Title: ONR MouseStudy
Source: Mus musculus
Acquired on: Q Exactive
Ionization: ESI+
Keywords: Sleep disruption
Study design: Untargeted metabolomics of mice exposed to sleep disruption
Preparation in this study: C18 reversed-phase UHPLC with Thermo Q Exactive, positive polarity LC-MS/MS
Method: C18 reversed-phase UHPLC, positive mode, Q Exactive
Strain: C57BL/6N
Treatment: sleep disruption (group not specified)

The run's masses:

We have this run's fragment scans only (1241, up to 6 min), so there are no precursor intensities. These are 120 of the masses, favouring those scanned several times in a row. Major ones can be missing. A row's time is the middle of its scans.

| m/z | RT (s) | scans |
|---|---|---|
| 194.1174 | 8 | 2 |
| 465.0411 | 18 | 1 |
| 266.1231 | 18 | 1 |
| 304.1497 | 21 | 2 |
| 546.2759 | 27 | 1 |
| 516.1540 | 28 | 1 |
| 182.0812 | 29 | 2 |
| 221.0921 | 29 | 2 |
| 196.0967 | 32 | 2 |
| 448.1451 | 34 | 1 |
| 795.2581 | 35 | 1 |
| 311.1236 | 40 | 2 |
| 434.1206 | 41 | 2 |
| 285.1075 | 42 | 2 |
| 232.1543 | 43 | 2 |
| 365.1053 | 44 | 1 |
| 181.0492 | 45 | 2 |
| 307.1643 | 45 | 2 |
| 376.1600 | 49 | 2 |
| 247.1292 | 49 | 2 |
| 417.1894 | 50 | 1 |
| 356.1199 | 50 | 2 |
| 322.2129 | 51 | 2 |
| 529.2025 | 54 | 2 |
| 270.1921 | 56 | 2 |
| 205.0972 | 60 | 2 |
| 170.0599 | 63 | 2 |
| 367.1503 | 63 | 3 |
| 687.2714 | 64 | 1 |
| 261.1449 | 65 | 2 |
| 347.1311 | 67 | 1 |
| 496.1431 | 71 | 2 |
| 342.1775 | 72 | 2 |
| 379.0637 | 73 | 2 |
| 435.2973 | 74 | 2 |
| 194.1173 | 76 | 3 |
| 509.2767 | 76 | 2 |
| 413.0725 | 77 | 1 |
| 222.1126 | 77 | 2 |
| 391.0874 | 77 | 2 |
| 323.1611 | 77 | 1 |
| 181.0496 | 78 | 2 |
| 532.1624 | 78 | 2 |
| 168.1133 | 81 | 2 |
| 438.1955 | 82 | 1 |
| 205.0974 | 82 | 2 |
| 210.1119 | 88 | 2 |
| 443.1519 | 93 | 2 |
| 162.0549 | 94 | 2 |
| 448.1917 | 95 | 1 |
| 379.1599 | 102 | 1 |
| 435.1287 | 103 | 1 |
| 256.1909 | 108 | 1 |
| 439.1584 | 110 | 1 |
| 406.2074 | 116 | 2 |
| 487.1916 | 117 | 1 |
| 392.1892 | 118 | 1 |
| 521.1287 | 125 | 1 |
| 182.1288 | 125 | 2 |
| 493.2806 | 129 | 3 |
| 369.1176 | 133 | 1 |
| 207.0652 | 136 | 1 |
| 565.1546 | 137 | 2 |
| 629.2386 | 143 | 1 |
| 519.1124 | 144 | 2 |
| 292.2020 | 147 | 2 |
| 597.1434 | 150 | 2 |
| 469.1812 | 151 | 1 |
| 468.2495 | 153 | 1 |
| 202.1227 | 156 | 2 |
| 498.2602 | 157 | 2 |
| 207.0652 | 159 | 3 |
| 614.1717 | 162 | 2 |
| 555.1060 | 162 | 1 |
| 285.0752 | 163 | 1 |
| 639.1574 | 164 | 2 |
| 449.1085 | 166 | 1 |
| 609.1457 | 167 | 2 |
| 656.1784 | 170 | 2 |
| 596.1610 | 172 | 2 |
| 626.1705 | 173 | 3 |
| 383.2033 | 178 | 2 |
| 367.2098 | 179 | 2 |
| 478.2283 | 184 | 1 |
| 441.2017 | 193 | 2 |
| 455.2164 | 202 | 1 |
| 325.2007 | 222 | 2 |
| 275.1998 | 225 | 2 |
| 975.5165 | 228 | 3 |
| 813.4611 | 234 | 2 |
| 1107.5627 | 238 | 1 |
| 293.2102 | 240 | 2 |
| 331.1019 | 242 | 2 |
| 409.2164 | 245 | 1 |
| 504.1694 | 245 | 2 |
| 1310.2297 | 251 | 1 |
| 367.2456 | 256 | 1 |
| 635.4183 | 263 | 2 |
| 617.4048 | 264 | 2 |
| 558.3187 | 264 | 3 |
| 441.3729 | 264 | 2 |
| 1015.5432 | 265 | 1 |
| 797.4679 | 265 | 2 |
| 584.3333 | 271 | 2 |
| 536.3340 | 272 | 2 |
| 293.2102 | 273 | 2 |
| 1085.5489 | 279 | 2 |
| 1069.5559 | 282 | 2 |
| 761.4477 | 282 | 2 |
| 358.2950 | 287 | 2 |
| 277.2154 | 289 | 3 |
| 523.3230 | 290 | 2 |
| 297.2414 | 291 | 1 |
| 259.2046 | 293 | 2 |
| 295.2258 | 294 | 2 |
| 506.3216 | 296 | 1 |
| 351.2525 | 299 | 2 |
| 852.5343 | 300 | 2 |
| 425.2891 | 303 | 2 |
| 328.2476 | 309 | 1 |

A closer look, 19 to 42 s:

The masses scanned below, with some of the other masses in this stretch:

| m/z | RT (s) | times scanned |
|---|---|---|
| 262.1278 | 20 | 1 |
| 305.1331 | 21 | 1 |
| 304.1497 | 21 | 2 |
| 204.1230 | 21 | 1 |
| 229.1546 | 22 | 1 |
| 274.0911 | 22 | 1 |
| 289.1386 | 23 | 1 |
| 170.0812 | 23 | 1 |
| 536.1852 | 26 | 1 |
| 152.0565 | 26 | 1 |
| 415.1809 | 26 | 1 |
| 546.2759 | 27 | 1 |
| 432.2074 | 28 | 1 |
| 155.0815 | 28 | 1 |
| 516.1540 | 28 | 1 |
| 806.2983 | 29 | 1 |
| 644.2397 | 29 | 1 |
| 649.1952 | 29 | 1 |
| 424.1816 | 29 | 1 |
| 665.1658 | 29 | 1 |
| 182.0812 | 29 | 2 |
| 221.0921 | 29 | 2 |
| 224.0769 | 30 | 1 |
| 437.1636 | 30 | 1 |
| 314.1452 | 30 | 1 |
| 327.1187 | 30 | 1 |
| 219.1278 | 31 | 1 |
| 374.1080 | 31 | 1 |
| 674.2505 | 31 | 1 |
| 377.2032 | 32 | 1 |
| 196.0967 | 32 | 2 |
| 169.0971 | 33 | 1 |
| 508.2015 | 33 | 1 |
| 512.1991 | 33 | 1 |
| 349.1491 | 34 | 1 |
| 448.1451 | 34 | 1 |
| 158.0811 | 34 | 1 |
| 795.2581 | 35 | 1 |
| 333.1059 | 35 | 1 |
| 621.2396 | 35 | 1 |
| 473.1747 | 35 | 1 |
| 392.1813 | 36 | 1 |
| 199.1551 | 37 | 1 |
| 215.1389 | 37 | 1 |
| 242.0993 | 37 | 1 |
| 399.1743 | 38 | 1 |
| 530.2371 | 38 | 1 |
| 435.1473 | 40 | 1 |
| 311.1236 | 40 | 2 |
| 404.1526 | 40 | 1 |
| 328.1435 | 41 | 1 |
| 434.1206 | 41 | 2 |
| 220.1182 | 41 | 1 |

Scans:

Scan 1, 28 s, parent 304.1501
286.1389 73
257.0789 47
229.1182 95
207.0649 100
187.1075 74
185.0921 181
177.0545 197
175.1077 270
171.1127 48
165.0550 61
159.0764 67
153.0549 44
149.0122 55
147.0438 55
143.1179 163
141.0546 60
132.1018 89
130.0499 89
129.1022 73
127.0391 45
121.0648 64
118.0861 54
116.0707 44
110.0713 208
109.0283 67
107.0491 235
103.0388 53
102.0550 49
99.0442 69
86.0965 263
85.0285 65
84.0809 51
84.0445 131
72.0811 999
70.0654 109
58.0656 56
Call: Likely formula C12H21N3O6 ([M+H]+, ion C12H22N3O6+).
Fragment ions: 58.0656 C3H8N+; 70.0654 C4H8N+; 72.0811 C4H10N+; 84.0445 C4H6NO+; 84.0809 C5H10N+; 85.0285 C4H5O2+; 86.0965 C5H12N+; 99.0442 C5H7O2+; 102.0550 C4H8NO2+; 103.0388 C4H7O3+; 107.0491 C7H7O+; 109.0283 C6H5O2+; 110.0713 C5H8N3+; 116.0707 C5H10NO2+; 118.0861 C5H12NO2+; 121.0648 C8H9O+; 127.0391 C6H7O3+; 129.1022 C6H13N2O+; 130.0499 C5H8NO3+; 132.1018 C6H14NO2+; 141.0546 C7H9O3+; 143.1179 C7H15N2O+; 147.0438 C9H7O2+; 153.0549 C8H9O3+; 159.0764 C6H11N2O3+; 165.0550 C9H9O3+; 171.1127 C8H15N2O2+; 175.1077 C7H15N2O3+; 177.0545 C10H9O3+; 185.0921 C8H13N2O3+; 187.1075 C8H15N2O3+; 207.0649 C11H11O4+; 229.1182 C10H17N2O4+ loss of C2H5NO2; 286.1389 C12H20N3O5+ loss of H2O

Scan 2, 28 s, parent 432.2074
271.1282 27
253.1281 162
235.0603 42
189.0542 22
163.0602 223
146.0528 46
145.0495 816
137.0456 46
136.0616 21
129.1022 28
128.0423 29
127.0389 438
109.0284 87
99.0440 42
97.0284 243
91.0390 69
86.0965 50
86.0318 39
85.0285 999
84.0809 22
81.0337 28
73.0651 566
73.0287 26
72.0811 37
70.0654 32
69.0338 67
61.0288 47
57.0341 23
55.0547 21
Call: Likely formula C16H30O12 ([M+NH4]+, ion C16H34NO12+).
Fragment ions: 61.0288 C2H5O2+; 69.0338 C4H5O+; 73.0651 C4H9O+; 85.0285 C4H5O2+; 91.0390 C3H7O3+; 97.0284 C5H5O2+; 99.0440 C5H7O2+; 109.0284 C6H5O2+; 127.0389 C6H7O3+; 145.0495 C6H9O4+; 163.0602 C6H11O5+; 235.0603 C12H11O5+; 253.1281 C10H21O7+

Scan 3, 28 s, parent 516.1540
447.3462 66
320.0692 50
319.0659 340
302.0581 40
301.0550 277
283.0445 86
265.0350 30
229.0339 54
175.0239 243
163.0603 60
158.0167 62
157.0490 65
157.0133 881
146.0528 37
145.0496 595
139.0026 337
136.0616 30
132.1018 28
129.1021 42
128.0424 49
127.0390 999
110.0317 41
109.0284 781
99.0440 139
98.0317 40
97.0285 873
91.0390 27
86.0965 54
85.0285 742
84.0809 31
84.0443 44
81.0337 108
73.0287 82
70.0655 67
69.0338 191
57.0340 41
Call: Likely formula C18H26O16 ([M+NH4]+, ion C18H30NO16+).
Fragment ions: 57.0340 C3H5O+; 69.0338 C4H5O+; 73.0287 C3H5O2+; 81.0337 C5H5O+; 85.0285 C4H5O2+; 97.0285 C5H5O2+; 99.0440 C5H7O2+; 109.0284 C6H5O2+; 127.0390 C6H7O3+; 145.0496 C6H9O4+; 157.0133 C6H5O5+; 157.0490 C7H9O4+; 163.0603 C6H11O5+; 175.0239 C6H7O6+; 229.0339 C9H9O7+; 283.0445 C12H11O8+; 319.0659 C12H15O10+

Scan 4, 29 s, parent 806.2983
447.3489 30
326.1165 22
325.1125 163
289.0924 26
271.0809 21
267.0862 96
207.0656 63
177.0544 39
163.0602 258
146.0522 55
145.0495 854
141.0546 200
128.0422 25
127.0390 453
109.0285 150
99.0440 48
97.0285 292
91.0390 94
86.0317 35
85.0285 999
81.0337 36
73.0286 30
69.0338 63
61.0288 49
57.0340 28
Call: Likely formula C31H48O23 ([M+NH4]+, ion C31H52NO23+).
Possible structures for C31H48O23 [M+NH4]+ (probability): COc1cc(OC2OC(COC3OC(COC4OC(COC5OC(CO)C(O)C(O)C5O)C(O)C(O)C4O)C(O)C(O)C3O)C(O)C(O)C2O)ccc1O (11%); other (89%)
Fragment ions: 61.0288 C2H5O2+; 69.0338 C4H5O+; 85.0285 C4H5O2+; 91.0390 C3H7O3+; 97.0285 C5H5O2+; 99.0440 C5H7O2+; 109.0285 C6H5O2+; 127.0390 C6H7O3+; 141.0546 C7H9O3+; 145.0495 C6H9O4+; 163.0602 C6H11O5+; 207.0656 C11H11O4+; 267.0862 C13H15O6+; 325.1125 C12H21O10+

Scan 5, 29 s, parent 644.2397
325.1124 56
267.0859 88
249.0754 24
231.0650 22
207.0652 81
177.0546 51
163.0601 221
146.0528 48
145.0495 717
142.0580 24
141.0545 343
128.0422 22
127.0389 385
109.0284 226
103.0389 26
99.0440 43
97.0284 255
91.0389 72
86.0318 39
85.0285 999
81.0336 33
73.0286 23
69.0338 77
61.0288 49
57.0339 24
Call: Likely formula C25H38O18 ([M+NH4]+, ion C25H42NO18+).
Possible structures for C25H38O18 [M+NH4]+ (probability): COc1cc(O)ccc1OC1OC(COC2OC(COC3OC(CO)C(O)C(O)C3O)C(O)C(O)C2O)C(O)C(O)C1O (7%); COc1cc(OC2OC(COC3OC(COC4OC(CO)C(O)C(O)C4O)C(O)C(O)C3O)C(O)C(O)C2O)ccc1O (7%); COc1ccc(OC2OC(COC3OC(COC4OC(CO)C(O)C(O)C4O)C(O)C(O)C3O)C(O)C(O)C2O)cc1O (6%); other (80%)
Fragment ions: 61.0288 C2H5O2+; 69.0338 C4H5O+; 85.0285 C4H5O2+; 91.0389 C3H7O3+; 97.0284 C5H5O2+; 99.0440 C5H7O2+; 109.0284 C6H5O2+; 127.0389 C6H7O3+; 141.0545 C7H9O3+; 145.0495 C6H9O4+; 163.0601 C6H11O5+; 177.0546 C10H9O3+; 207.0652 C11H11O4+; 267.0859 C13H15O6+; 325.1124 C12H21O10+

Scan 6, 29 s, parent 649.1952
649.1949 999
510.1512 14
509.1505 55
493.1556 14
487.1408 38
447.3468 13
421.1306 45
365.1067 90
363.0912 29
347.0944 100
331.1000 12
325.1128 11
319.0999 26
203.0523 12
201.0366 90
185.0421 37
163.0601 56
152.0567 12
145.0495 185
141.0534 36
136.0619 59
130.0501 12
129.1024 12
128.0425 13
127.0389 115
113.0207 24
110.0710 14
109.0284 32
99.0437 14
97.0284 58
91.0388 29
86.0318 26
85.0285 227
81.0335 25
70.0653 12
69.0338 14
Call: Elutes with scan 5, and the two masses fit one molecule, C25H38O18, as [M+NH4]+ there and [M+Na]+ here. [M+Na]+ of C25H38O18; a weak lead is COc1cc(OC2OC(COC3OC(COC4OC(CO)C(O)C(O)C4O)C(O)C(O)C3O)C(O)C(O)C2O)ccc1O or something close to it.
Fragment ions: 69.0338 C4H5O+; 81.0335 C5H5O+; 85.0285 C4H5O2+; 91.0388 C3H7O3+; 97.0284 C5H5O2+; 99.0437 C5H7O2+; 109.0284 C6H5O2+; 113.0207 C3H6NaO3+; 127.0389 C6H7O3+; 145.0495 C6H9O4+; 163.0601 C6H11O5+; 185.0421 C6H10NaO5+; 201.0366 C6H10NaO6+; 203.0523 C6H12NaO6+; 319.0999 C11H20NaO9+; 325.1128 C12H21O10+; 331.1000 C12H20NaO9+; 347.0944 C12H20NaO10+; 421.1306 C15H26NaO12+; 487.1408 C19H28NaO13+; 649.1949 precursor

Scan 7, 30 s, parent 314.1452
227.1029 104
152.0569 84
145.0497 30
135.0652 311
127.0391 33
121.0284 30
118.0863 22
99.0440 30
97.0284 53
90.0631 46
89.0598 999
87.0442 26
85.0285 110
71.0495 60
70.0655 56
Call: Likely formula C11H20O9 ([M+NH4]+, ion C11H24NO9+).
Fragment ions: 71.0495 C4H7O+; 85.0285 C4H5O2+; 89.0598 C4H9O2+; 97.0284 C5H5O2+; 135.0652 C5H11O4+

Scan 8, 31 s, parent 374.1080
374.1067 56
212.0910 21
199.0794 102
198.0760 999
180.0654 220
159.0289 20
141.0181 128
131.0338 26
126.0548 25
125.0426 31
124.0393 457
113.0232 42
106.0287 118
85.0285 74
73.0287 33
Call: Likely formula C15H19NO10 ([M+H]+, ion C15H20NO10+). Class: Organooxygen compounds.
Possible structures for C15H19NO10 [M+H]+ (probability): O=C(OCC(O)COC1OC(C(=O)O)C(O)C(O)C1O)c1cccnc1 (in silico) (15%); O=C(OCC(CO)OC1OC(C(=O)O)C(O)C(O)C1O)c1cccnc1 (in silico) (6%); other (79%)
Fragment ions: 85.0285 C4H5O2+; 106.0287 C6H4NO+; 113.0232 C5H5O3+; 124.0393 C6H6NO2+; 141.0181 C6H5O4+; 180.0654 C9H10NO3+; 198.0760 C9H12NO4+; 374.1067 precursor

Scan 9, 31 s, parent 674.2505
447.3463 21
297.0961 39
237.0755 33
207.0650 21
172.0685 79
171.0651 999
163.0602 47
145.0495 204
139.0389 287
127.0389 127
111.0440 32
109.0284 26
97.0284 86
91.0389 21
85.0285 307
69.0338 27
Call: Likely formula C26H40O19 ([M+NH4]+, ion C26H44NO19+).
Fragment ions: 85.0285 C4H5O2+; 97.0284 C5H5O2+; 127.0389 C6H7O3+; 139.0389 C7H7O3+; 145.0495 C6H9O4+; 163.0602 C6H11O5+; 171.0651 C8H11O4+

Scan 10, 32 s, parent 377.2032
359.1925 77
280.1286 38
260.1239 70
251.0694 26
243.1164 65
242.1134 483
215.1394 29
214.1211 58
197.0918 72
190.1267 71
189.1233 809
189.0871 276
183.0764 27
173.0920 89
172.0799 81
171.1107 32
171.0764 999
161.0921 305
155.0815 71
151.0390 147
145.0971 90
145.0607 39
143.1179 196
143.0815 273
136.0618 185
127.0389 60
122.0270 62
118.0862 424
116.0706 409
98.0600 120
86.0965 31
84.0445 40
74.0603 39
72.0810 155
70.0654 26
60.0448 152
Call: Likely formula C15H28N4O7 ([M+H]+, ion C15H29N4O7+).
Possible structures for C15H28N4O7 [M+H]+ (probability): CC(NC(=O)C(NC(=O)C(N)CO)C(C)O)C(=O)NC(C(=O)O)C(C)C (in silico) (17%); other (83%)
Fragment ions: 60.0448 C2H6NO+; 72.0810 C4H10N+; 84.0445 C4H6NO+; 98.0600 C5H8NO+; 116.0706 C5H10NO2+; 118.0862 C5H12NO2+; 127.0389 C6H7O3+; 143.0815 C6H11N2O2+; 143.1179 C7H15N2O+; 145.0971 C6H13N2O2+; 151.0390 C8H7O3+; 155.0815 C7H11N2O2+; 161.0921 C6H13N2O3+; 171.0764 C7H11N2O3+; 173.0920 C7H13N2O3+; 189.0871 C7H13N2O4+; 189.1233 C8H17N2O3+; 197.0918 C9H13N2O3+; 242.1134 C10H16N3O4+; 260.1239 C10H18N3O5+; 359.1925 C15H27N4O6+ loss of H2O

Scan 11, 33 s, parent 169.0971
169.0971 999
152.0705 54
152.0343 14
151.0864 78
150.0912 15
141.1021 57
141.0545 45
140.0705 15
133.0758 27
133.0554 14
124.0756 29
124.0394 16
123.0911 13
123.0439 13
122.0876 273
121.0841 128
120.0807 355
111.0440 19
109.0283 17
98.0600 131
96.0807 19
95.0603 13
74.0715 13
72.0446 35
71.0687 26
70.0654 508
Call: Likely formula C8H12N2O2 ([M+H]+, ion C8H13N2O2+).
Possible structures for C8H12N2O2 [M+H]+ (probability): Cyclo(-Ala-Pro), CC1N=C(O)C2CCCN2C1=O (48%); other (52%)
Fragment ions: 70.0654 C4H8N+ loss of C4H5NO2; 72.0446 C3H6NO+ loss of C5H7NO; 98.0600 C5H8NO+ loss of C3H5NO; 124.0756 C7H10NO+ loss of CH3NO; 133.0758 C8H9N2+ loss of 2 H2O; 141.1021 C7H13N2O+ loss of CO; 151.0864 C8H11N2O+ loss of H2O; 152.0705 C8H10NO2+ loss of NH3; 169.0971 precursor

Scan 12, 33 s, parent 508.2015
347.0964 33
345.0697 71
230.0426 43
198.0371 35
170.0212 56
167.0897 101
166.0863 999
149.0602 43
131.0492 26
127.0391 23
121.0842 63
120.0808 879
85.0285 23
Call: Ion formula probably C21H34NO13+. Another ion of the same compound would help confirm this.
Fragment ions: 120.0808 C8H10N+; 149.0602 C9H9O2+; 166.0863 C9H12NO2+

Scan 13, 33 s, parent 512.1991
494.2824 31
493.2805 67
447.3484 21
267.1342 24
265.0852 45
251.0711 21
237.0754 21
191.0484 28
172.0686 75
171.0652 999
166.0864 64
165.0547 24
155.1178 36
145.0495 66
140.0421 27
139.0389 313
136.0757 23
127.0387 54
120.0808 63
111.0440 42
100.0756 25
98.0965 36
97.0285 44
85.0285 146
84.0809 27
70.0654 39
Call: Likely formula C20H30O14 ([M+NH4]+, ion C20H34NO14+).
Fragment ions: 85.0285 C4H5O2+; 97.0285 C5H5O2+; 111.0440 C6H7O2+; 127.0387 C6H7O3+; 139.0389 C7H7O3+; 145.0495 C6H9O4+; 166.0864 C9H12NO2+; 171.0652 C8H11O4+; 265.0852 C17H13O3+

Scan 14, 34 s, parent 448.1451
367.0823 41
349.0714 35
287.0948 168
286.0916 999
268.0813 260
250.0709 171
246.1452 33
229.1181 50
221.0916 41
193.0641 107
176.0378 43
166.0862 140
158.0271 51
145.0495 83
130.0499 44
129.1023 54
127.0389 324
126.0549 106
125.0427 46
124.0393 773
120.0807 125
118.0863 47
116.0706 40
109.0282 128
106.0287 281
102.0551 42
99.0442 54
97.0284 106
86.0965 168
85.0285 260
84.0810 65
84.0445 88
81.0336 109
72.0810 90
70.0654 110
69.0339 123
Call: Likely formula C18H25NO12 ([M+H]+, ion C18H26NO12+).
Possible structures for C18H25NO12 [M+H]+ (probability): O=C(OCC1OC(OC2(CO)OC(CO)C(O)C2O)C(O)C(O)C1O)c1cccnc1 (in silico) (16%); O=C(OCC1OC(OC2OC(CO)C(O)C(O)C2O)C(O)C(O)C1O)c1cccnc1 (in silico) (5%); other (79%)
Fragment ions: 69.0339 C4H5O+; 70.0654 C4H8N+; 72.0810 C4H10N+; 81.0336 C5H5O+; 84.0445 C4H6NO+; 84.0810 C5H10N+; 85.0285 C4H5O2+; 86.0965 C5H12N+; 97.0284 C5H5O2+; 99.0442 C5H7O2+; 102.0551 C4H8NO2+; 106.0287 C6H4NO+; 109.0282 C6H5O2+; 116.0706 C5H10NO2+; 118.0863 C5H12NO2+; 120.0807 C8H10N+; 124.0393 C6H6NO2+; 126.0549 C6H8NO2+; 127.0389 C6H7O3+; 130.0499 C5H8NO3+; 145.0495 C6H9O4+; 166.0862 C9H12NO2+; 193.0641 C14H9O+; 250.0709 C12H12NO5+; 268.0813 C12H14NO6+; 286.0916 C12H16NO7+

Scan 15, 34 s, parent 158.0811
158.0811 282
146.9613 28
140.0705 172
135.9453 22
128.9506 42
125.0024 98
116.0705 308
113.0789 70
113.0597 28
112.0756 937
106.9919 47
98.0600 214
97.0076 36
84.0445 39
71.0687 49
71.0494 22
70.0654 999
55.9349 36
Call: Ion formula C7H12NO3+; adduct and structure open.
Fragment ions: 70.0654 C4H8N+ loss of C3H4O3; 98.0600 C5H8NO+ loss of C2H4O2; 112.0756 C6H10NO+ loss of CH2O2; 116.0705 C5H10NO2+ loss of C2H2O; 140.0705 C7H10NO2+ loss of H2O; 158.0811 precursor

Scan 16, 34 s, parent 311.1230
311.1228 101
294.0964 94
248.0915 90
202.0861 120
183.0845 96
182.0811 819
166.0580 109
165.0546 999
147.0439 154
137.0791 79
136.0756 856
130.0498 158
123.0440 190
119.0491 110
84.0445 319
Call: Putatively Glutamyltyrosine (C14H18N2O6, [M+H]+): NC(CCC(O)=NC(Cc1ccc(O)cc1)C(=O)O)C(=O)O.
Fragment ions: 84.0445 C4H6NO+; 119.0491 C8H7O+; 123.0440 C7H7O2+; 130.0498 C5H8NO3+; 136.0756 C8H10NO+ tyrosine immonium; 147.0439 C9H7O2+; 165.0546 C9H9O3+ from *C(Cc1ccc(O)cc1)C(=O)O; 182.0811 C9H12NO3+; 202.0861 C12H12NO2+; 248.0915 C13H14NO4+ loss of CH5NO2; 294.0964 C14H16NO6+ loss of NH3; 311.1228 precursor

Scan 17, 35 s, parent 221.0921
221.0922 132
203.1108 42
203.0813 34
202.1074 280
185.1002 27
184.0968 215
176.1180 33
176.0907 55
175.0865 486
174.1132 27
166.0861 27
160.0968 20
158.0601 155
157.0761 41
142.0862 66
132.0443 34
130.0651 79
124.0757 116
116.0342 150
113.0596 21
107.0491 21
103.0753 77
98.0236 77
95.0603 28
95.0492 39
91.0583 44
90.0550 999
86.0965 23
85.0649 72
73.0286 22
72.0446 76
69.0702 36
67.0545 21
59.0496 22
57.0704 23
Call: Ion formula probably C11H13N2O3+.
Possible structures for C11H12N2O3 [M+H]+ (probability): Oxindolylalanine, NC(CC1C(=O)Nc2ccccc21)C(=O)O (15%); other (85%)
Fragment ions: 72.0446 C3H6NO+; 85.0649 C5H9O+; 90.0550 C3H8NO2+; 98.0236 C4H4NO2+; 116.0342 C4H6NO3+; 124.0757 C7H10NO+ loss of C4H3NO2; 130.0651 C9H8N+ loss of C2H5NO3; 157.0761 C10H9N2+ loss of CH2O2 + H2O; 158.0601 C10H8NO+ loss of CH5NO2; 175.0865 C10H11N2O+ loss of CH2O2; 221.0922 precursor

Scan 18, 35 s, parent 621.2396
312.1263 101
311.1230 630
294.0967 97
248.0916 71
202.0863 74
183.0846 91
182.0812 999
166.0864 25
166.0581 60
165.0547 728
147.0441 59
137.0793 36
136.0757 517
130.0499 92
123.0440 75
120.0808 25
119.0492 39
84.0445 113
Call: Comes out with scan 16, and the two masses fit one molecule, C14H18N2O6, as [M+H]+ there and [2M+H]+ here. So this ion is probably C28H37N4O12+.
Fragment ions: 84.0445 C4H6NO+; 123.0440 C7H7O2+; 130.0499 C5H8NO3+; 136.0757 C8H10NO+; 147.0441 C9H7O2+; 165.0547 C9H9O3+; 182.0812 C9H12NO3+; 202.0863 C12H12NO2+; 248.0916 C13H14NO4+; 294.0967 C14H16NO6+; 311.1230 C14H19N2O6+

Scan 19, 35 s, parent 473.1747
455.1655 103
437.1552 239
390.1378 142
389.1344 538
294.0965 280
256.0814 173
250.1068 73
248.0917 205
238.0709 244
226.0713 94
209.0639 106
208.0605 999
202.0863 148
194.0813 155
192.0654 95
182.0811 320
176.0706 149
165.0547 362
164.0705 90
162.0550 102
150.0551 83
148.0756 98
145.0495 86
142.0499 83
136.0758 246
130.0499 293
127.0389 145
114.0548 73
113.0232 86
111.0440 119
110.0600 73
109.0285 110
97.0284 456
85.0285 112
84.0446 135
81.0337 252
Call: Likely formula C20H28N2O11 ([M+H]+, ion C20H29N2O11+). Class: Carboxylic acids and derivatives.
Possible structures for C20H28N2O11 [M+H]+ (probability): O=C(CCC(NCC(=O)C(O)C(O)C(O)CO)C(=O)O)NC(Cc1ccc(O)cc1)C(=O)O (in silico) (12%); other (88%)
Fragment ions: 81.0337 C5H5O+; 84.0446 C4H6NO+; 85.0285 C4H5O2+; 97.0284 C5H5O2+; 109.0285 C6H5O2+; 110.0600 C6H8NO+; 111.0440 C6H7O2+; 113.0232 C5H5O3+; 114.0548 C5H8NO2+; 127.0389 C6H7O3+; 130.0499 C5H8NO3+; 136.0758 C8H10NO+; 142.0499 C6H8NO3+; 145.0495 C6H9O4+; 148.0756 C9H10NO+; 150.0551 C8H8NO2+; 162.0550 C9H8NO2+; 164.0705 C9H10NO2+; 165.0547 C9H9O3+; 176.0706 C10H10NO2+; 182.0811 C9H12NO3+; 192.0654 C10H10NO3+; 194.0813 C10H12NO3+; 202.0863 C12H12NO2+; 208.0605 C10H10NO4+; 226.0713 C10H12NO5+; 238.0709 C11H12NO5+; 248.0917 C13H14NO4+; 250.1068 C13H16NO4+; 256.0814 C11H14NO6+; 294.0965 C14H16NO6+; 389.1344 C19H21N2O7+; 437.1552 C20H25N2O9+ loss of 2 H2O; 455.1655 C20H27N2O10+ loss of H2O

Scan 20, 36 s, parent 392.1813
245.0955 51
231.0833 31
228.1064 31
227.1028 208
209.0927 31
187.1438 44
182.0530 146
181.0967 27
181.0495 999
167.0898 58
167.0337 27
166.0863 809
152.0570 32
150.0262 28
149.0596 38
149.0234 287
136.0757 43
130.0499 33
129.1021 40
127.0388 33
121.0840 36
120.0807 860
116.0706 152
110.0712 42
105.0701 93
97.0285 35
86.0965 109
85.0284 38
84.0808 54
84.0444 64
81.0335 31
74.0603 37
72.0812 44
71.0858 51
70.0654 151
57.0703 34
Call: Likely formula C19H25N3O6 ([M+H]+, ion C19H26N3O6+).
Possible structures for C19H25N3O6 [M+H]+ (probability): Glu-Phe-Pro, NC(CCC(=O)O)C(=O)NC(Cc1ccccc1)C(=O)N1CCCC1C(=O)O (10%); other (90%)
Fragment ions: 70.0654 C4H8N+; 71.0858 C5H11+; 72.0812 C4H10N+; 84.0444 C4H6NO+; 84.0808 C5H10N+; 86.0965 C5H12N+; 105.0701 C8H9+; 110.0712 C5H8N3+; 116.0706 C5H10NO2+; 120.0807 C8H10N+; 136.0757 C8H10NO+; 149.0234 C8H5O3+; 166.0863 C9H12NO2+; 181.0495 C9H9O4+; 187.1438 C9H19N2O2+; 227.1028 C10H15N2O4+; 245.0955 C18H13O+

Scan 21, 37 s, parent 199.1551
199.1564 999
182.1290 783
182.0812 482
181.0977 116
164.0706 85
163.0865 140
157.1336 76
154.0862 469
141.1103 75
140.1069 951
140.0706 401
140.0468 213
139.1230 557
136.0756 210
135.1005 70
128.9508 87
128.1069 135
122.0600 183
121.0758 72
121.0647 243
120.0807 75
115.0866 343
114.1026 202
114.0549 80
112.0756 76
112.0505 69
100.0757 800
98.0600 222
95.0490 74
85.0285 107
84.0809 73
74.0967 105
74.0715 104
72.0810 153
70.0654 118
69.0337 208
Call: Likely formula C9H18N4O ([M+H]+, ion C9H19N4O+). Class: Carboxylic acids and derivatives.
Possible structures for C9H18N4O [M+H]+ (probability): CC=CC(=O)NCCCCNC(=N)N (in silico) (7%); N=C(N)NCCCCNC(=O)C1CC1 (in silico) (5%); N-[4-(diaminomethylideneamino)butyl]-2-methylprop-2-enamide, C=C(C)C(=O)NCCCCNC(=N)N (in silico) (3%); other (85%)
Fragment ions: 69.0337 C4H5O+; 70.0654 C4H8N+; 72.0810 C4H10N+; 74.0967 C4H12N+; 84.0809 C5H10N+; 95.0490 C6H7O+; 98.0600 C5H8NO+; 100.0757 C5H10NO+ loss of C4H9N3; 112.0505 C4H6N3O+ loss of C5H13N; 112.0756 C6H10NO+ loss of C3H9N3; 114.1026 C5H12N3+ loss of C4H7NO; 115.0866 C5H11N2O+ loss of C4H8N2; 120.0807 C8H10N+; 121.0758 C7H9N2+; 128.1069 C7H14NO+ loss of C2H5N3; 139.1230 C8H15N2+ loss of CH4N2O; 140.1069 C8H14NO+ loss of CH5N3; 157.1336 C8H17N2O+ loss of CH2N2; 182.1290 C9H16N3O+ loss of NH3; 199.1564 precursor

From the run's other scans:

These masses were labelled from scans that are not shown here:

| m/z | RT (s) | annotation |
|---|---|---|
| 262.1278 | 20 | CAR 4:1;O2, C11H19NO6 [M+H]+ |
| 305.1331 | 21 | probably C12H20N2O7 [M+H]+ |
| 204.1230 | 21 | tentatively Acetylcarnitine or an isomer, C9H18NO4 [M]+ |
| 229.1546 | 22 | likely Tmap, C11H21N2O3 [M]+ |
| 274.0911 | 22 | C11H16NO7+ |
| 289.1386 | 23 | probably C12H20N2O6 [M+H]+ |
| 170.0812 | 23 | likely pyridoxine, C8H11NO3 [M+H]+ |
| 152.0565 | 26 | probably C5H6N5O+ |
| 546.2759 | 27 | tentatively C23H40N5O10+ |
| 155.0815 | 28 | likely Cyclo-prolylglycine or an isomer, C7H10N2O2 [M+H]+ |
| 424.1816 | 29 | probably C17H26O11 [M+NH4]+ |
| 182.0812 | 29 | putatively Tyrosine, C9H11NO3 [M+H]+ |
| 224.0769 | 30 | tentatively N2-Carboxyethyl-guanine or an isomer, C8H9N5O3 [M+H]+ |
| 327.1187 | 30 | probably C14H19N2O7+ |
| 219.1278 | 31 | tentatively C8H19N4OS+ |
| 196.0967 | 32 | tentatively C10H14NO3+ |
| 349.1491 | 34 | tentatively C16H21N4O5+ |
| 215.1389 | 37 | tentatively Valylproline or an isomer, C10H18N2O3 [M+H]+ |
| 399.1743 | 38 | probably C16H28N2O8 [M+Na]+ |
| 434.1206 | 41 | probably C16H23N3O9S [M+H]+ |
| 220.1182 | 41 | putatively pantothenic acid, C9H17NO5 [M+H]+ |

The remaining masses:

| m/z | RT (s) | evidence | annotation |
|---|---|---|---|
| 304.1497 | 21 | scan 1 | probably C12H21N3O6 [M+H]+ |
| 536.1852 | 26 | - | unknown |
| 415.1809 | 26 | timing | probably [M+H]+ of the molecule that gives 432.2074 (C16H30O12) |
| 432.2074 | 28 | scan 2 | probably C16H30O12 [M+NH4]+ |
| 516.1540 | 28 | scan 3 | probably C18H26O16 [M+NH4]+ |
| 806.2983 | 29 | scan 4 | probably C31H48O23 [M+NH4]+ |
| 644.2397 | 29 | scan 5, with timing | probably [M+NH4]+ of the molecule that gives 649.1952 (C25H38O18) |
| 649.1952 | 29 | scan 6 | tentatively COc1cc(OC2OC(COC3OC(COC4OC(CO)C(O)C(O)C4O)C(O)C(O)C3O)C(O)C(O)C2O)ccc1O or an isomer, C25H38O18 [M+Na]+ |
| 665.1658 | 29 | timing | probably [M+K]+ of the molecule that gives 649.1952 (C25H38O18) |
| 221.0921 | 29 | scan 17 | tentatively C11H13N2O3+ |
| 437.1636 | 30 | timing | probably [M+Na]+ of the molecule that gives 432.2074 (C16H30O12) |
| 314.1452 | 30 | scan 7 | probably C11H20O9 [M+NH4]+ |
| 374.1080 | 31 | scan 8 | probably C15H19NO10 [M+H]+ |
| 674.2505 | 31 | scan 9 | probably C26H40O19 [M+NH4]+ |
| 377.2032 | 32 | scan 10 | probably C15H28N4O7 [M+H]+ |
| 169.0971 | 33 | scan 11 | probably C8H12N2O2 [M+H]+ |
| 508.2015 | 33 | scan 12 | tentatively C21H34NO13+ |
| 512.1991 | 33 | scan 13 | probably C20H30O14 [M+NH4]+ |
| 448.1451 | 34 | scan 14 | probably C18H25NO12 [M+H]+ |
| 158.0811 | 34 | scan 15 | C7H12NO3+ |
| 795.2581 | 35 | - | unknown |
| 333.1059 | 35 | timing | probably [M+Na]+ of the molecule that gives 311.1236 (putatively Glutamyltyrosine) |
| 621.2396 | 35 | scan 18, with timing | probably [2M+H]+ of the molecule that gives 311.1236 (putatively Glutamyltyrosine) |
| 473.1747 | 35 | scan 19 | probably C20H28N2O11 [M+H]+ |
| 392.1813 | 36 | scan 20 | probably C19H25N3O6 [M+H]+ |
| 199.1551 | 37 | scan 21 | probably C9H18N4O [M+H]+ |
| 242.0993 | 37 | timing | probably [M+Na]+ of the molecule that gives 220.1182 (putatively pantothenic acid) |
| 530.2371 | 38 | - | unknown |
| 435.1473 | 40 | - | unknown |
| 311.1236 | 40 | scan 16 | putatively Glutamyltyrosine, C14H18N2O6 [M+H]+ |
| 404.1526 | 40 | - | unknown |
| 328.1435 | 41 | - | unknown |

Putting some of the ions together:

- At 28 s, 3 masses probably come from one molecule, C16H30O12: 432.2074 [M+NH4]+, 415.1809 [M+H]+ and 437.1636 [M+Na]+.
- At 29 s, 3 masses probably come from one molecule, tentatively COc1cc(OC2OC(COC3OC(COC4OC(CO)C(O)C(O)C4O)C(O)C(O)C3O)C(O)C(O)C2O)ccc1O or an isomer (C25H38O18): 649.1952 [M+Na]+, 644.2397 [M+NH4]+ and 665.1658 [M+K]+.
- At 40 s, 3 masses probably come from one molecule, putatively Glutamyltyrosine (C14H18N2O6): 311.1236 [M+H]+, 333.1059 [M+Na]+ and 621.2396 [2M+H]+.
- At 41 s, 2 masses probably come from one molecule, putatively pantothenic acid (C9H17NO5): 220.1182 [M+H]+ and 242.0993 [M+Na]+.